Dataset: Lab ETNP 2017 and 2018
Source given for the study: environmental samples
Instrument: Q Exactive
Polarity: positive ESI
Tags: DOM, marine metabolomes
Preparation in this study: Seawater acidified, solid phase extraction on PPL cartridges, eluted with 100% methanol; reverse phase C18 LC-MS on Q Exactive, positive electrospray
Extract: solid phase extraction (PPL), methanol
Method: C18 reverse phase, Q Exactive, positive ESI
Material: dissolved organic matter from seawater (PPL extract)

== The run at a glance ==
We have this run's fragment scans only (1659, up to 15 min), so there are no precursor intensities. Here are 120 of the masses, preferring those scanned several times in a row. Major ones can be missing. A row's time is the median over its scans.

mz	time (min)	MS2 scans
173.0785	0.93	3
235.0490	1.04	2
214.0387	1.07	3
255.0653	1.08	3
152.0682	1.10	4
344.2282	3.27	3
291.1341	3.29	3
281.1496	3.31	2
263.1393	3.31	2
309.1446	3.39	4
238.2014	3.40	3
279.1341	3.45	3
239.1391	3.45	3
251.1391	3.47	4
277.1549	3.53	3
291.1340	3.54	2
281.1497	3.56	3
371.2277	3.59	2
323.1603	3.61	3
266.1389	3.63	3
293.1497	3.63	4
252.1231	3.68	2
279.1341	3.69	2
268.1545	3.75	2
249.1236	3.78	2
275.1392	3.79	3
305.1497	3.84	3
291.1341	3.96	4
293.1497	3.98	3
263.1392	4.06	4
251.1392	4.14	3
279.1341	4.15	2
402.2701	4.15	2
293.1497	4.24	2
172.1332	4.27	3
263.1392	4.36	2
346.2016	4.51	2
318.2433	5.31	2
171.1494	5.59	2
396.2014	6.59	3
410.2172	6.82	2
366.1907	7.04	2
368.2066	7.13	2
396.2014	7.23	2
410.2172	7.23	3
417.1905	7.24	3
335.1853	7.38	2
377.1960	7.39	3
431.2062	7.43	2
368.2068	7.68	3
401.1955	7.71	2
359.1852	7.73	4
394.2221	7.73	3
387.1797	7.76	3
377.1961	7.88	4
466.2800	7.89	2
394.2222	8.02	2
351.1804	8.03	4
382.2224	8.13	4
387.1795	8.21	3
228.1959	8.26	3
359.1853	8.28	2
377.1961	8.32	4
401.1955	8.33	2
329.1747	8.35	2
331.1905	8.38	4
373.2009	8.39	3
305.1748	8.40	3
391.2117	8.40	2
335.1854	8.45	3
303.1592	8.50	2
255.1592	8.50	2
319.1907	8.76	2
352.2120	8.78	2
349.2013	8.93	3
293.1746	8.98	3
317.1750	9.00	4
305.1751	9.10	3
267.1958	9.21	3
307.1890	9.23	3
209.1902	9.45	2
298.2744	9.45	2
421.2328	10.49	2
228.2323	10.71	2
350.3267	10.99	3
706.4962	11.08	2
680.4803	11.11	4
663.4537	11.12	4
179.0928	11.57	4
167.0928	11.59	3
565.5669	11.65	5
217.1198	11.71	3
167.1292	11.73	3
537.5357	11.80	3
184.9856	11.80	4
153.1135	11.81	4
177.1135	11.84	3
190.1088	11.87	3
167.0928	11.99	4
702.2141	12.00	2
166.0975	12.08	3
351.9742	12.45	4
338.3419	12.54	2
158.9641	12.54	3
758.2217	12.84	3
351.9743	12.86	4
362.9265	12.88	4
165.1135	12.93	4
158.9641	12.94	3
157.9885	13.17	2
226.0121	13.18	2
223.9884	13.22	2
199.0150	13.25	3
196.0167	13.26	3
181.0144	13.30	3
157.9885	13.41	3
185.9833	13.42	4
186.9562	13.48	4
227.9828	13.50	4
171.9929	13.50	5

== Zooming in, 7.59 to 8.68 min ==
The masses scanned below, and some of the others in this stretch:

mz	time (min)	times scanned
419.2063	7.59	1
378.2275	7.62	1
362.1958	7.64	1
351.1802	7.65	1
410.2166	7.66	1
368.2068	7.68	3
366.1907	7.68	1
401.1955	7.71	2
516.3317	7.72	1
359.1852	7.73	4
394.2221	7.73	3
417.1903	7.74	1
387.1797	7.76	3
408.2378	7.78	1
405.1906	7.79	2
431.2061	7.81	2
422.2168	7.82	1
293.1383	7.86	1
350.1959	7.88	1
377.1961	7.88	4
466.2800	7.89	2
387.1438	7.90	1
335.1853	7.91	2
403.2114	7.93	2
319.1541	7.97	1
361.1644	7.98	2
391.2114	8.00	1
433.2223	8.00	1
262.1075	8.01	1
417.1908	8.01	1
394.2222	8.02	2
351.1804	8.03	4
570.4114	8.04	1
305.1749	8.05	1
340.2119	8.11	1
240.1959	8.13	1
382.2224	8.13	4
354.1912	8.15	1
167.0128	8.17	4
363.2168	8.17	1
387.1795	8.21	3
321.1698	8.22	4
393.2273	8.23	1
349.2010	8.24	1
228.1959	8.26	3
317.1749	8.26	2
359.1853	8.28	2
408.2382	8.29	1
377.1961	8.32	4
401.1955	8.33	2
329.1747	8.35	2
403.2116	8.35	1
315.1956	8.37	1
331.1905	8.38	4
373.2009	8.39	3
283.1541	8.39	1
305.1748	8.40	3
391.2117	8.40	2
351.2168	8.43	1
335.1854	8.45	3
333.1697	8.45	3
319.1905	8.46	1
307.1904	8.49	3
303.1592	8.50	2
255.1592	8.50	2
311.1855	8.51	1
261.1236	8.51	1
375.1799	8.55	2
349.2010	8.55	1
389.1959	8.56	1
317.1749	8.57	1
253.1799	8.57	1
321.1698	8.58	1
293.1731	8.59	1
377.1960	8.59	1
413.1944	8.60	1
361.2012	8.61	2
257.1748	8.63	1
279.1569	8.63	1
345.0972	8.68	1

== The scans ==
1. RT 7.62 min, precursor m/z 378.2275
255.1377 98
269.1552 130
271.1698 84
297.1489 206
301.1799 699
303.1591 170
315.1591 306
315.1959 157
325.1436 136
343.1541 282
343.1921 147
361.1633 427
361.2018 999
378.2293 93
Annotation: Ion C21H32NO5+, likely [M+NH4]+ of C21H28O5; structure open.
Fragment ions:
m/z 378.2293 C21H32NO5+ (precursor)
m/z 361.2018 C21H29O5+ loss of NH3
m/z 315.1959 C20H27O3+ loss of CH5NO2
m/z 315.1591 C19H23O4+
m/z 303.1591 C18H23O4+ loss of C3H9NO
m/z 301.1799 C19H25O3+ loss of C2H7NO2
m/z 297.1489 C19H21O3+
m/z 271.1698 C18H23O2+

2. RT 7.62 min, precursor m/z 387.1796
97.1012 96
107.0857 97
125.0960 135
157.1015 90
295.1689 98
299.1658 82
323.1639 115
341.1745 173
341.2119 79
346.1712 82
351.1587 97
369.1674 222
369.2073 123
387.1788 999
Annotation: Best ion formula, uncertain: C22H27O6+. This scan alone may not settle the call.
Fragment ions:
m/z 387.1788 C22H27O6+ (precursor)
m/z 351.1587 C22H23O4+ loss of 2 H2O
m/z 341.1745 C21H25O4+ loss of CH2O2
m/z 323.1639 C21H23O3+ loss of CH2O2 + H2O
m/z 295.1689 C20H23O2+ loss of C2H4O4
m/z 157.1015 C12H13+
m/z 125.0960 C8H13O+
m/z 107.0857 C8H11+
m/z 97.1012 C7H13+

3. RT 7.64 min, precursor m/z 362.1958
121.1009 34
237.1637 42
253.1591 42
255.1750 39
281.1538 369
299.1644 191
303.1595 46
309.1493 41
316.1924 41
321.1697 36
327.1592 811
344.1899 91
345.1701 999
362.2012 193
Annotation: Ion C20H28NO5+, likely [M+NH4]+ of C20H24O5; structure open.
Fragment ions:
m/z 345.1701 C20H25O5+ loss of NH3
m/z 327.1592 C20H23O4+ loss of H2O + NH3
m/z 309.1493 C20H21O3+ loss of 2 H2O + NH3
m/z 303.1595 C18H23O4+ loss of C2H5NO
m/z 299.1644 C19H23O3+ loss of CH5NO2
m/z 281.1538 C19H21O2+
m/z 253.1591 C18H21O+
m/z 237.1637 C18H21+

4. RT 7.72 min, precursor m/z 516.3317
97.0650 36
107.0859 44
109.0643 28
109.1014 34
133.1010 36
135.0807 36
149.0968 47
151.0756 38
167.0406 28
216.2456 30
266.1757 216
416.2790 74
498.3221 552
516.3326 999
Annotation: The ion is C30H46NO6+.
Fragment ions:
m/z 516.3326 C30H46NO6+ (precursor)
m/z 498.3221 C30H44NO5+ loss of H2O
m/z 416.2790 C25H38NO4+
m/z 266.1757 C15H24NO3+
m/z 151.0756 C9H11O2+
m/z 149.0968 C10H13O+
m/z 135.0807 C9H11O+
m/z 133.1010 C10H13+
m/z 109.1014 C8H13+
m/z 109.0643 C7H9O+
m/z 107.0859 C8H11+
m/z 97.0650 C6H9O+

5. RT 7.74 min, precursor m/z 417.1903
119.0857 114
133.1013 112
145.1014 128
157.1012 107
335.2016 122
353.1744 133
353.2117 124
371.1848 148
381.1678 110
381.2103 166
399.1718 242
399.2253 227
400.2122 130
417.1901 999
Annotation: The ion is C23H29O7+. This scan alone may not settle the call.
Fragment ions:
m/z 417.1901 C23H29O7+ (precursor)
m/z 371.1848 C22H27O5+ loss of CH2O2
m/z 353.1744 C22H25O4+ loss of CH2O2 + H2O
m/z 157.1012 C12H13+
m/z 145.1014 C11H13+
m/z 133.1013 C10H13+
m/z 119.0857 C9H11+

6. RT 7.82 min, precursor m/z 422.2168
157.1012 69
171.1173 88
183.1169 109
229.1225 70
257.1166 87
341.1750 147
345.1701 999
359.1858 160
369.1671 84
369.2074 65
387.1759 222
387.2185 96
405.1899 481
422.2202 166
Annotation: Ion C22H32NO7+, likely [M+NH4]+ of C22H28O7; structure open.
Fragment ions:
m/z 422.2202 C22H32NO7+ (precursor)
m/z 359.1858 C21H27O5+ loss of CH5NO2
m/z 345.1701 C20H25O5+ loss of C2H7NO2
m/z 341.1750 C21H25O4+
m/z 257.1166 C16H17O3+
m/z 229.1225 C15H17O2+
m/z 183.1169 C14H15+
m/z 171.1173 C13H15+
m/z 157.1012 C12H13+

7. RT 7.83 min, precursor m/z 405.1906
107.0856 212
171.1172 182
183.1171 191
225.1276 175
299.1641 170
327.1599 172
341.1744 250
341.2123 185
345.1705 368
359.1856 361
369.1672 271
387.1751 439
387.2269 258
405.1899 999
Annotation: Ion C22H29O7+, likely [M+H]+ of C22H28O7; structure open.
Fragment ions:
m/z 405.1899 C22H29O7+ (precursor)
m/z 359.1856 C21H27O5+ loss of CH2O2
m/z 345.1705 C20H25O5+ loss of C2H4O2
m/z 341.1744 C21H25O4+ loss of CH2O2 + H2O
m/z 327.1599 C20H23O4+ loss of C2H6O3
m/z 299.1641 C19H23O3+
m/z 225.1276 C16H17O+
m/z 183.1171 C14H15+
m/z 171.1172 C13H15+
m/z 107.0856 C8H11+

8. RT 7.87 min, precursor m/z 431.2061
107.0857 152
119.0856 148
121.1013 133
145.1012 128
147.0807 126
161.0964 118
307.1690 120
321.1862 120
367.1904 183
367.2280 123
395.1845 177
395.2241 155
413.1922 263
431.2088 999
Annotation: The ion is C24H31O7+.
Fragment ions:
m/z 431.2088 C24H31O7+ (precursor)
m/z 395.1845 C24H27O5+ loss of 2 H2O
m/z 367.1904 C23H27O4+ loss of CH2O2 + H2O
m/z 321.1862 C22H25O2+
m/z 307.1690 C21H23O2+
m/z 161.0964 C11H13O+
m/z 147.0807 C10H11O+
m/z 145.1012 C11H13+
m/z 121.1013 C9H13+
m/z 119.0856 C9H11+
m/z 107.0857 C8H11+

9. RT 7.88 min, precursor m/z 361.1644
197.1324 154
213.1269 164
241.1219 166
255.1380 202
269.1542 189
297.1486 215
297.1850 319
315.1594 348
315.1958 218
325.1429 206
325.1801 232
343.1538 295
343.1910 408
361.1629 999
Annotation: Neutral losses: H2O to 343.1538, 2 H2O to 325.1429, CH2O2 to 315.1594, CH2O2 + H2O to 297.1486.

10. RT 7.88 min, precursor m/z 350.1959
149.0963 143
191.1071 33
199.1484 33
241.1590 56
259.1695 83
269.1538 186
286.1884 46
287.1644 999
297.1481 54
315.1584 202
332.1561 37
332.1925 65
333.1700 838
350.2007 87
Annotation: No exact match. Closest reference: a known compound, CC1=CC(=O)CC2C1CCC(C)C21COC(c2ccoc2)C1=O ([M+NH4]+ 332.1856), shifted by +18.0106 (+H2O). 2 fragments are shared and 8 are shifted. Ion formula C19H28NO5+. Treat the relationship as a lead only.
Fragment ions:
m/z 350.2007 C19H28NO5+ (precursor)
m/z 333.1700 C19H25O5+ loss of NH3
m/z 297.1481 C19H21O3+ loss of 2 H2O + NH3
m/z 287.1644 C18H23O3+ loss of CH5NO2
m/z 269.1538 C18H21O2+
m/z 259.1695 C17H23O2+ loss of C2H5NO3
m/z 241.1590 C17H21O+

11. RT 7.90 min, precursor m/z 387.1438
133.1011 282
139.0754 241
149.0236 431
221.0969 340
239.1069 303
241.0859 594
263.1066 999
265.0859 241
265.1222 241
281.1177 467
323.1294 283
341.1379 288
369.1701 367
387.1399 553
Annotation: Best ion formula, uncertain: C21H23O7+. The call may need more than this one scan.
Fragment ions:
m/z 387.1399 C21H23O7+ (precursor)
m/z 341.1379 C20H21O5+ loss of CH2O2
m/z 281.1177 C18H17O3+
m/z 265.1222 C18H17O2+
m/z 265.0859 C17H13O3+
m/z 263.1066 C18H15O2+
m/z 241.0859 C15H13O3+
m/z 239.1069 C16H15O2+
m/z 221.0969 C16H13O+
m/z 149.0236 C8H5O3+
m/z 139.0754 C8H11O2+
m/z 133.1011 C10H13+

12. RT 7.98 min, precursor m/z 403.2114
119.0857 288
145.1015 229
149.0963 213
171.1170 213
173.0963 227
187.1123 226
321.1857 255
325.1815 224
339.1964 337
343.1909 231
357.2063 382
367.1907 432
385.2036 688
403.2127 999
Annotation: The ion is C23H31O6+.
Fragment ions:
m/z 403.2127 C23H31O6+ (precursor)
m/z 367.1907 C23H27O4+ loss of 2 H2O
m/z 357.2063 C22H29O4+ loss of CH2O2
m/z 343.1909 C21H27O4+ loss of C2H4O2
m/z 339.1964 C22H27O3+ loss of CH2O2 + H2O
m/z 321.1857 C22H25O2+
m/z 187.1123 C13H15O+
m/z 173.0963 C12H13O+
m/z 171.1170 C13H15+
m/z 149.0963 C10H13O+
m/z 145.1015 C11H13+
m/z 119.0857 C9H11+

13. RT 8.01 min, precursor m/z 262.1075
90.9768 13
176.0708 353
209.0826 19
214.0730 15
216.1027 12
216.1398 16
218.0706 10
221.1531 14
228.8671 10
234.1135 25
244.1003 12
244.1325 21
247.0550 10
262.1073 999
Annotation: Ion C14H16NO4+, likely [M+H]+ of C14H15NO4; structure open.
Fragment ions:
m/z 262.1073 C14H16NO4+ (precursor)
m/z 234.1135 C13H16NO3+ loss of CO
m/z 176.0708 C10H10NO2+ loss of C4H6O2

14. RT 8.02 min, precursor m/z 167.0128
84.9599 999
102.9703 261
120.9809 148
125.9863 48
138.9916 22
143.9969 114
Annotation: Likely inorganic or metal-containing ion.

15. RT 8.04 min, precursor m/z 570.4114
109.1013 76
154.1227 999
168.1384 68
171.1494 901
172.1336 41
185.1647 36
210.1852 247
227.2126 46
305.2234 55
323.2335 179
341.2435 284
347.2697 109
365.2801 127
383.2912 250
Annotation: Best ion formula, uncertain: C30H56N3O7+.
Fragment ions:
m/z 383.2912 C21H39N2O4+
m/z 365.2801 C21H37N2O3+
m/z 347.2697 C21H35N2O2+
m/z 341.2435 C18H33N2O4+
m/z 323.2335 C18H31N2O3+
m/z 305.2234 C18H29N2O2+
m/z 227.2126 C13H27N2O+
m/z 210.1852 C13H24NO+
m/z 172.1336 C9H18NO2+
m/z 171.1494 C9H19N2O+
m/z 168.1384 C10H18NO+
m/z 154.1227 C9H16NO+
m/z 109.1013 C8H13+

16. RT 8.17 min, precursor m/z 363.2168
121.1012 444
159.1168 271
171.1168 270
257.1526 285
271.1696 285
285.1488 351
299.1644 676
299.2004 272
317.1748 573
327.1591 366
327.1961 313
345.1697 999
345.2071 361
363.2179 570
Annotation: Ion C21H31O5+, likely [M+H]+ of C21H30O5; structure open.
Fragment ions:
m/z 363.2179 C21H31O5+ (precursor)
m/z 345.2071 C21H29O4+ loss of H2O
m/z 327.1961 C21H27O3+ loss of 2 H2O
m/z 317.1748 C19H25O4+ loss of C2H6O
m/z 299.2004 C20H27O2+ loss of CH2O2 + H2O
m/z 299.1644 C19H23O3+
m/z 285.1488 C18H21O3+
m/z 271.1696 C18H23O2+ loss of C3H8O3
m/z 171.1168 C13H15+
m/z 159.1168 C12H15+
m/z 121.1012 C9H13+

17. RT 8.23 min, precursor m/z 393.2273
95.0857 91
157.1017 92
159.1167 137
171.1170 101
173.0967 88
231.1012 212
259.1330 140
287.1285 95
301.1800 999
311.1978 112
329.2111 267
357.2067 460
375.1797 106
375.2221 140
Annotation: Ion C22H33O6+, likely [M+H]+ of C22H32O6; structure open.
Fragment ions:
m/z 357.2067 C22H29O4+ loss of 2 H2O
m/z 329.2111 C21H29O3+ loss of CH2O2 + H2O
m/z 301.1800 C19H25O3+ loss of C3H8O3
m/z 259.1330 C16H19O3+
m/z 231.1012 C14H15O3+
m/z 173.0967 C12H13O+
m/z 171.1170 C13H15+
m/z 159.1167 C12H15+
m/z 157.1017 C12H13+
m/z 95.0857 C7H11+

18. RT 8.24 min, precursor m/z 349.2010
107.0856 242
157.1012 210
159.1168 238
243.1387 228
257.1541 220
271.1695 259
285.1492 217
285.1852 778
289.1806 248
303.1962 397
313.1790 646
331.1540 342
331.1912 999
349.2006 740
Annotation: Ion C20H29O5+, likely [M+H]+ of C20H28O5; structure open.
Fragment ions:
m/z 349.2006 C20H29O5+ (precursor)
m/z 331.1912 C20H27O4+ loss of H2O
m/z 303.1962 C19H27O3+ loss of CH2O2
m/z 289.1806 C18H25O3+ loss of C2H4O2
m/z 285.1852 C19H25O2+ loss of CH2O2 + H2O
m/z 285.1492 C18H21O3+
m/z 271.1695 C18H23O2+ loss of C2H6O3
m/z 257.1541 C17H21O2+ loss of C3H8O3
m/z 243.1387 C16H19O2+
m/z 159.1168 C12H15+
m/z 157.1012 C12H13+
m/z 107.0856 C8H11+

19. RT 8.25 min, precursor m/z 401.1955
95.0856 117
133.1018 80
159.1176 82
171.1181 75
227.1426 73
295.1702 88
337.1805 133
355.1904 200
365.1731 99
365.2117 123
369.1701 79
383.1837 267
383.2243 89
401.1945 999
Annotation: Best ion formula, uncertain: C23H29O6+.
Possible structures (probability):
CC12CCC(=O)C=C1CC(C(=O)O)C1C3CCC4(CCC(=O)O4)C3(C)CC3OC312 as [M+H]+, p=0.14
CC12CC3OC34C(C3CC5(CC(=O)CCC54C)OC3=O)C1CCC21CCC(=O)O1 as [M+H]+, p=0.08
CC12CCC(O)CC1CC1OC13C2C(O)C(=O)C1(C)C(C2=CC(=O)OC2)CCC13O as [M+H-H2O]+, p=0.06
other, p=0.72
Fragment ions:
m/z 401.1945 C23H29O6+ (precursor)
m/z 369.1701 C22H25O5+ loss of CH4O
m/z 355.1904 C22H27O4+ loss of CH2O2
m/z 337.1805 C22H25O3+ loss of CH2O2 + H2O
m/z 295.1702 C20H23O2+
m/z 227.1426 C16H19O+
m/z 159.1176 C12H15+
m/z 133.1018 C10H13+
m/z 95.0856 C7H11+

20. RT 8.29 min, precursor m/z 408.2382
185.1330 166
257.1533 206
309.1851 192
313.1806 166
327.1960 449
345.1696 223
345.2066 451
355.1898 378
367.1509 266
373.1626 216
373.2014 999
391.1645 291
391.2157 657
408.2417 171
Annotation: Ion C22H34NO6+, likely [M+NH4]+ of C22H30O6; structure open.
Fragment ions:
m/z 408.2417 C22H34NO6+ (precursor)
m/z 373.2014 C22H29O5+ loss of H2O + NH3
m/z 355.1898 C22H27O4+ loss of 2 H2O + NH3
m/z 345.2066 C21H29O4+ loss of CH5NO2
m/z 345.1696 C20H25O5+
m/z 327.1960 C21H27O3+
m/z 313.1806 C20H25O3+
m/z 309.1851 C21H25O2+
m/z 257.1533 C17H21O2+
m/z 185.1330 C14H17+

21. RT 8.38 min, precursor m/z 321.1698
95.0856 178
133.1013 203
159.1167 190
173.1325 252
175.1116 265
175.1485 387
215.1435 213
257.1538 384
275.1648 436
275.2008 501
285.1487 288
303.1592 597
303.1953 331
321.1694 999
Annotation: Ion C18H25O5+, likely [M+H]+ of C18H24O5; structure open.
Fragment ions:
m/z 321.1694 C18H25O5+ (precursor)
m/z 303.1592 C18H23O4+ loss of H2O
m/z 285.1487 C18H21O3+ loss of 2 H2O
m/z 275.1648 C17H23O3+ loss of CH2O2
m/z 257.1538 C17H21O2+ loss of CH2O2 + H2O
m/z 215.1435 C15H19O+
m/z 175.1485 C13H19+
m/z 175.1116 C12H15O+
m/z 173.1325 C13H17+
m/z 159.1167 C12H15+
m/z 133.1013 C10H13+
m/z 95.0856 C7H11+

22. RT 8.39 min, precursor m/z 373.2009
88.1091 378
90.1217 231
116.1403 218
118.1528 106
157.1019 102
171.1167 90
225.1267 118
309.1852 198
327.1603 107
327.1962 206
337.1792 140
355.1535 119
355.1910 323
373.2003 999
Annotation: The ion is C22H29O5+.
Possible structures for C22H28O5 [M+H]+ (probability):
meprednisone, CC1CC2C3CCC4=CC(=O)C=CC4(C)C3C(=O)CC2(C)C1(O)C(=O)CO, p=0.34
other, p=0.66
Fragment ions:
m/z 373.2003 C22H29O5+ (precursor)
m/z 355.1910 C22H27O4+ loss of H2O
m/z 337.1792 C22H25O3+ loss of 2 H2O
m/z 327.1962 C21H27O3+ loss of CH2O2
m/z 327.1603 C20H23O4+ loss of C2H6O
m/z 309.1852 C21H25O2+ loss of CH2O2 + H2O
m/z 171.1167 C13H15+
m/z 157.1019 C12H13+

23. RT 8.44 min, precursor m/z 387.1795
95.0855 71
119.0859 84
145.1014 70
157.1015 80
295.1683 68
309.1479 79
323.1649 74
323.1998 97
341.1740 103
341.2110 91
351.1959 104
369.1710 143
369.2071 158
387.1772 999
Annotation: Neutral losses: CH2O2 to 341.1740. Fragments with one fitting formula: 157.1015 C12H13+, 145.1014 C11H13+, 119.0859 C9H11+, 95.0855 C7H11+.

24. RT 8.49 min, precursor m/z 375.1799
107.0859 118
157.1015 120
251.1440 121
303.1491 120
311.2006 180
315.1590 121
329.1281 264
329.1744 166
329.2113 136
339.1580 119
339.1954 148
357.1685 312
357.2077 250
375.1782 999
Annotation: Neutral losses: H2O to 357.1685, 2 H2O to 339.1580, CH2O2 to 329.1744, C2H4O2 to 315.1590. Fragments with one fitting formula: 157.1015 C12H13+, 107.0859 C8H11+.

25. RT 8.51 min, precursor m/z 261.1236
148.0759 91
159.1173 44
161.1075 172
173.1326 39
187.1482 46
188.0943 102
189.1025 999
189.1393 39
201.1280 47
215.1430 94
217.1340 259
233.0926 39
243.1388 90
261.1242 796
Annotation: Ion C14H17N2O3+, likely [M+H]+ of C14H16N2O3; structure open. Likely class: Azoles.
Fragment ions:
m/z 261.1242 C14H17N2O3+ (precursor)
m/z 217.1340 C13H17N2O+ loss of CO2
m/z 189.1025 C11H13N2O+ loss of C3H4O2
m/z 188.0943 C11H12N2O+•
m/z 161.1075 C10H13N2+
m/z 159.1173 C12H15+
m/z 148.0759 C9H10NO+

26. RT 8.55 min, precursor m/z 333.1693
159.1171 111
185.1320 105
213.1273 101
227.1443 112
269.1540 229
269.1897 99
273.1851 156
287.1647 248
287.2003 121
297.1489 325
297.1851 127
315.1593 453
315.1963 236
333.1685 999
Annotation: The ion is C19H25O5+.
Fragment ions:
m/z 333.1685 C19H25O5+ (precursor)
m/z 315.1593 C19H23O4+ loss of H2O
m/z 297.1489 C19H21O3+ loss of 2 H2O
m/z 287.1647 C18H23O3+ loss of CH2O2
m/z 269.1540 C18H21O2+ loss of CH2O2 + H2O
m/z 227.1443 C16H19O+
m/z 213.1273 C15H17O+
m/z 185.1320 C14H17+
m/z 159.1171 C12H15+

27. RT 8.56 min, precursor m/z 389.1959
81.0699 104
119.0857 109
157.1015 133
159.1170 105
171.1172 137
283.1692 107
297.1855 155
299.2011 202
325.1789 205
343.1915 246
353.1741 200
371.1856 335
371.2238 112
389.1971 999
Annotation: The ion is C22H29O6+.
Fragment ions:
m/z 389.1971 C22H29O6+ (precursor)
m/z 371.1856 C22H27O5+ loss of H2O
m/z 353.1741 C22H25O4+ loss of 2 H2O
m/z 343.1915 C21H27O4+ loss of CH2O2
m/z 299.2011 C20H27O2+ loss of C2H2O4
m/z 297.1855 C20H25O2+ loss of C2H4O4
m/z 283.1692 C19H23O2+
m/z 171.1172 C13H15+
m/z 159.1170 C12H15+
m/z 157.1015 C12H13+
m/z 119.0857 C9H11+
m/z 81.0699 C6H9+

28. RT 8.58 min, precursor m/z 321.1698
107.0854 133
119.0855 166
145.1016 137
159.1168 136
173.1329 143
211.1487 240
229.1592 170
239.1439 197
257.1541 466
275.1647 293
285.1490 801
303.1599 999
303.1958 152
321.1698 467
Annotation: Ion C18H25O5+, likely [M+H]+ of C18H24O5; structure open.
Fragment ions:
m/z 321.1698 C18H25O5+ (precursor)
m/z 303.1599 C18H23O4+ loss of H2O
m/z 285.1490 C18H21O3+ loss of 2 H2O
m/z 275.1647 C17H23O3+ loss of CH2O2
m/z 257.1541 C17H21O2+ loss of CH2O2 + H2O
m/z 239.1439 C17H19O+
m/z 229.1592 C16H21O+ loss of C2H4O4
m/z 211.1487 C16H19+
m/z 173.1329 C13H17+
m/z 159.1168 C12H15+
m/z 145.1016 C11H13+
m/z 119.0855 C9H11+
m/z 107.0854 C8H11+

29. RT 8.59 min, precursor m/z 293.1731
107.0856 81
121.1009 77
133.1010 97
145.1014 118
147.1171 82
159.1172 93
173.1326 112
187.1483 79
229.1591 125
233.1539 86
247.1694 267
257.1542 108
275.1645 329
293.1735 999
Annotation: Ion C15H26NaO4+, likely [M+Na]+ of C15H26O4; structure open. This scan alone may not settle the call.
Fragment ions:
m/z 293.1735 C15H26NaO4+ (precursor)
m/z 233.1539 C15H21O2+
m/z 187.1483 C14H19+
m/z 173.1326 C13H17+
m/z 159.1172 C12H15+
m/z 147.1171 C11H15+
m/z 145.1014 C11H13+
m/z 133.1010 C10H13+
m/z 121.1009 C9H13+
m/z 107.0856 C8H11+

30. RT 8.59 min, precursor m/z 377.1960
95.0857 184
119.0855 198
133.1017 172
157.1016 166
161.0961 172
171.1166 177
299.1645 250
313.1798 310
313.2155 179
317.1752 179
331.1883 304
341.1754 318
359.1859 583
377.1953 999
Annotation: Ion C21H29O6+, likely [M+H]+ of C21H28O6; structure open.
Fragment ions:
m/z 377.1953 C21H29O6+ (precursor)
m/z 359.1859 C21H27O5+ loss of H2O
m/z 341.1754 C21H25O4+ loss of 2 H2O
m/z 317.1752 C19H25O4+ loss of C2H4O2
m/z 313.1798 C20H25O3+ loss of CH2O2 + H2O
m/z 299.1645 C19H23O3+ loss of C2H6O3
m/z 171.1166 C13H15+
m/z 161.0961 C11H13O+
m/z 157.1016 C12H13+
m/z 133.1017 C10H13+
m/z 119.0855 C9H11+
m/z 95.0857 C7H11+

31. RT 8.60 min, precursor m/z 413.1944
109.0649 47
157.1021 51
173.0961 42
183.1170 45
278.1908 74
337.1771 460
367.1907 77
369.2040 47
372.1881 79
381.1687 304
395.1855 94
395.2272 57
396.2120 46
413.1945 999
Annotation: Ion C22H30NaO6+, likely [M+Na]+ of C22H30O6; structure open. This ion alone may not settle the call.
Fragment ions:
m/z 413.1945 C22H30NaO6+ (precursor)
m/z 381.1687 C21H26NaO5+ loss of CH4O
m/z 369.2040 C21H30NaO4+ loss of CO2
m/z 337.1771 C20H26NaO3+ loss of C2H4O3
m/z 183.1170 C14H15+
m/z 173.0961 C12H13O+
m/z 157.1021 C12H13+
m/z 109.0649 C7H9O+

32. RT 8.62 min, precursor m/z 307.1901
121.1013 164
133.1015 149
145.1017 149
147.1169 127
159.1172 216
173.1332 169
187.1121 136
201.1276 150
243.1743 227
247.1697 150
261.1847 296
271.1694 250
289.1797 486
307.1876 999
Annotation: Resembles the [M+H]+ spectrum of parthenolide (C=C1C(=O)OC2C1CCC(C)=CCCC1(C)OC21, m/z 249.1485); the precursor differs by +C3H6O. 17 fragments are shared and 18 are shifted. Likely C18H26O4, observed as [M+H]+. The formula is firmer than the structure.
Fragment ions:
m/z 307.1876 C18H27O4+ (precursor)
m/z 289.1797 C18H25O3+ loss of H2O
m/z 271.1694 C18H23O2+ loss of 2 H2O
m/z 261.1847 C17H25O2+ loss of CH2O2
m/z 247.1697 C16H23O2+ loss of C2H4O2
m/z 243.1743 C17H23O+ loss of CH2O2 + H2O
m/z 201.1276 C14H17O+
m/z 187.1121 C13H15O+
m/z 159.1172 C12H15+
m/z 147.1169 C11H15+
m/z 145.1017 C11H13+
m/z 133.1015 C10H13+
m/z 121.1013 C9H13+

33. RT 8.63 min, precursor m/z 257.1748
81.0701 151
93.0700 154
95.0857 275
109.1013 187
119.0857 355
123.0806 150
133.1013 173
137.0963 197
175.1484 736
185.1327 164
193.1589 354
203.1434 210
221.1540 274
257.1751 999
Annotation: A weak lead: FA 14:2;O2, C14H24O4, [M+H]+.
Fragment ions:
m/z 257.1751 C14H25O4+ (precursor)
m/z 221.1540 C14H21O2+ loss of 2 H2O
m/z 203.1434 C14H19O+ loss of 3 H2O
m/z 193.1589 C13H21O+ loss of CH2O2 + H2O
m/z 185.1327 C14H17+
m/z 175.1484 C13H19+
m/z 137.0963 C9H13O+
m/z 133.1013 C10H13+
m/z 123.0806 C8H11O+
m/z 119.0857 C9H11+
m/z 109.1013 C8H13+
m/z 95.0857 C7H11+
m/z 93.0700 C7H9+
m/z 81.0701 C6H9+

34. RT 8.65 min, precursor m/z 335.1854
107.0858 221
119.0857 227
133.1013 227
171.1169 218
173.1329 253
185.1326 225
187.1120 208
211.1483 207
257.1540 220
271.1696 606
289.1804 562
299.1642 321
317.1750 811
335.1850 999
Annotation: The ion is C19H27O5+.
Fragment ions:
m/z 335.1850 C19H27O5+ (precursor)
m/z 317.1750 C19H25O4+ loss of H2O
m/z 299.1642 C19H23O3+ loss of 2 H2O
m/z 289.1804 C18H25O3+ loss of CH2O2
m/z 271.1696 C18H23O2+ loss of CH2O2 + H2O
m/z 257.1540 C17H21O2+ loss of C2H6O3
m/z 211.1483 C16H19+
m/z 187.1120 C13H15O+
m/z 185.1326 C14H17+
m/z 173.1329 C13H17+
m/z 171.1169 C13H15+
m/z 133.1013 C10H13+
m/z 119.0857 C9H11+
m/z 107.0858 C8H11+

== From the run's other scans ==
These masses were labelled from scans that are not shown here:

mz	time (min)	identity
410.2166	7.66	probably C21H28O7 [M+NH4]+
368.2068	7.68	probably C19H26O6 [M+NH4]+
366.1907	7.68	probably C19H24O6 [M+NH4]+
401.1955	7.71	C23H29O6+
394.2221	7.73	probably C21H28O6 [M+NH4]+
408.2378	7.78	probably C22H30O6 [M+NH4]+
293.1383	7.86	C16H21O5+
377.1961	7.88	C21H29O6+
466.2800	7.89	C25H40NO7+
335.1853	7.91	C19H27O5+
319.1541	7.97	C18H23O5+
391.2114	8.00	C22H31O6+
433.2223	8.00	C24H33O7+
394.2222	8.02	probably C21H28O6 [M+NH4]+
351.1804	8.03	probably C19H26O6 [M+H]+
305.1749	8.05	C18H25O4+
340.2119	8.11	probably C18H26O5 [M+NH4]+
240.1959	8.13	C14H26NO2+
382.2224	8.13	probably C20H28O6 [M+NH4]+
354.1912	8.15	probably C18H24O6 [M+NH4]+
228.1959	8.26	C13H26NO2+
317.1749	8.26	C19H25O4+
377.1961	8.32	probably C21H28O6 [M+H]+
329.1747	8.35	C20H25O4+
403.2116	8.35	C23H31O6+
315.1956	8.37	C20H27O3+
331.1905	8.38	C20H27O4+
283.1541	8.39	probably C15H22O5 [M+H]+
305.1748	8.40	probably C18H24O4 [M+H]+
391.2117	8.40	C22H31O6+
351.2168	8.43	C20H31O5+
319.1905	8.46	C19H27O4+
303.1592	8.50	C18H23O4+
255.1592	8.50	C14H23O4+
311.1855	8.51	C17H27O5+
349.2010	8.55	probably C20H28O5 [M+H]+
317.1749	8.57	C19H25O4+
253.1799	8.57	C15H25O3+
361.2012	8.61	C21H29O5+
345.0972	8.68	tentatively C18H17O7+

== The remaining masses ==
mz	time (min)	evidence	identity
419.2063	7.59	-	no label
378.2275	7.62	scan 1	probably C21H28O5 [M+NH4]+
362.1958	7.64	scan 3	probably C20H24O5 [M+NH4]+
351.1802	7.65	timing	probably [M+H]+ of the molecule that gives 368.2068 (C19H26O6)
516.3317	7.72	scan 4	C30H46NO6+
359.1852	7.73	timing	probably [M+H-H2O]+ of the molecule that gives 394.2221 (C21H28O6)
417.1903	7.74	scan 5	probably C23H29O7+
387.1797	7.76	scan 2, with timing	probably [M+H-H2O]+ of the molecule that gives 422.2168 (C22H28O7)
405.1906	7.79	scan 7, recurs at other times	probably C22H28O7 [M+H]+ (perhaps background, or a peak's tail)
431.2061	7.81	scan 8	C24H31O7+
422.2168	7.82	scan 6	probably C22H28O7 [M+NH4]+
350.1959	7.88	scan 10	C19H28NO5+
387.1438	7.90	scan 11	tentatively C21H23O7+
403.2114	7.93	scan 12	C23H31O6+
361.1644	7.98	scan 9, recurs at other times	no label (perhaps background, or a peak's tail)
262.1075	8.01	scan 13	probably C14H15NO4 [M+H]+
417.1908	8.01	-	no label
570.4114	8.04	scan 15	tentatively C30H56N3O7+
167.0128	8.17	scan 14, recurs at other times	probably an inorganic or metal-containing ion (perhaps background, or a peak's tail)
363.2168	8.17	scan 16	probably C21H30O5 [M+H]+
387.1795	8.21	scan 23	no label
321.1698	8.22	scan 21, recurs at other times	probably C18H24O5 [M+H]+ (perhaps background, or a peak's tail)
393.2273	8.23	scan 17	probably C22H32O6 [M+H]+
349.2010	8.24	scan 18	probably C20H28O5 [M+H]+
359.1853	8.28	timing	probably [M+H-H2O]+ of the molecule that gives 377.1961 (C21H28O6)
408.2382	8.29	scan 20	probably C22H30O6 [M+NH4]+
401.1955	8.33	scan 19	tentatively C23H29O6+
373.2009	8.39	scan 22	C22H29O5+
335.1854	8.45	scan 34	C19H27O5+
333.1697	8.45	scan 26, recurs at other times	C19H25O5+ (perhaps background, or a peak's tail)
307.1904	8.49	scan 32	probably C18H26O4 [M+H]+
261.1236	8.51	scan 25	probably C14H16N2O3 [M+H]+
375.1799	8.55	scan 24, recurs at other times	no label (perhaps background, or a peak's tail)
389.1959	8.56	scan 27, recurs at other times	C22H29O6+ (perhaps background, or a peak's tail)
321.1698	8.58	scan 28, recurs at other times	probably C18H24O5 [M+H]+ (perhaps background, or a peak's tail)
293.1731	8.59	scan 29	probably C15H26O4 [M+Na]+
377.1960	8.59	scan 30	probably C21H28O6 [M+H]+
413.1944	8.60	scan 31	probably C22H30O6 [M+Na]+
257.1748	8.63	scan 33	tentatively FA 14:2;O2, C14H24O4 [M+H]+
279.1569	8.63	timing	probably [M+Na]+ of the molecule that gives 257.1748 (tentatively FA 14:2;O2)

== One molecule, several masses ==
- At 7.68 min, 2 masses probably come from one molecule, C19H26O6: 368.2068 [M+NH4]+ and 351.1802 [M+H]+.
- At 7.73 min, 2 masses probably come from one molecule, C21H28O6: 394.2221 [M+NH4]+ and 359.1852 [M+H-H2O]+.
- At 7.82 min, 2 masses probably come from one molecule, C22H28O7: 422.2168 [M+NH4]+ and 387.1797 [M+H-H2O]+.
- At 8.32 min, 2 masses probably come from one molecule, C21H28O6: 377.1961 [M+H]+ and 359.1853 [M+H-H2O]+.
- At 8.63 min, 2 masses probably come from one molecule, tentatively FA 14:2;O2 (C14H24O4): 257.1748 [M+H]+ and 279.1569 [M+Na]+.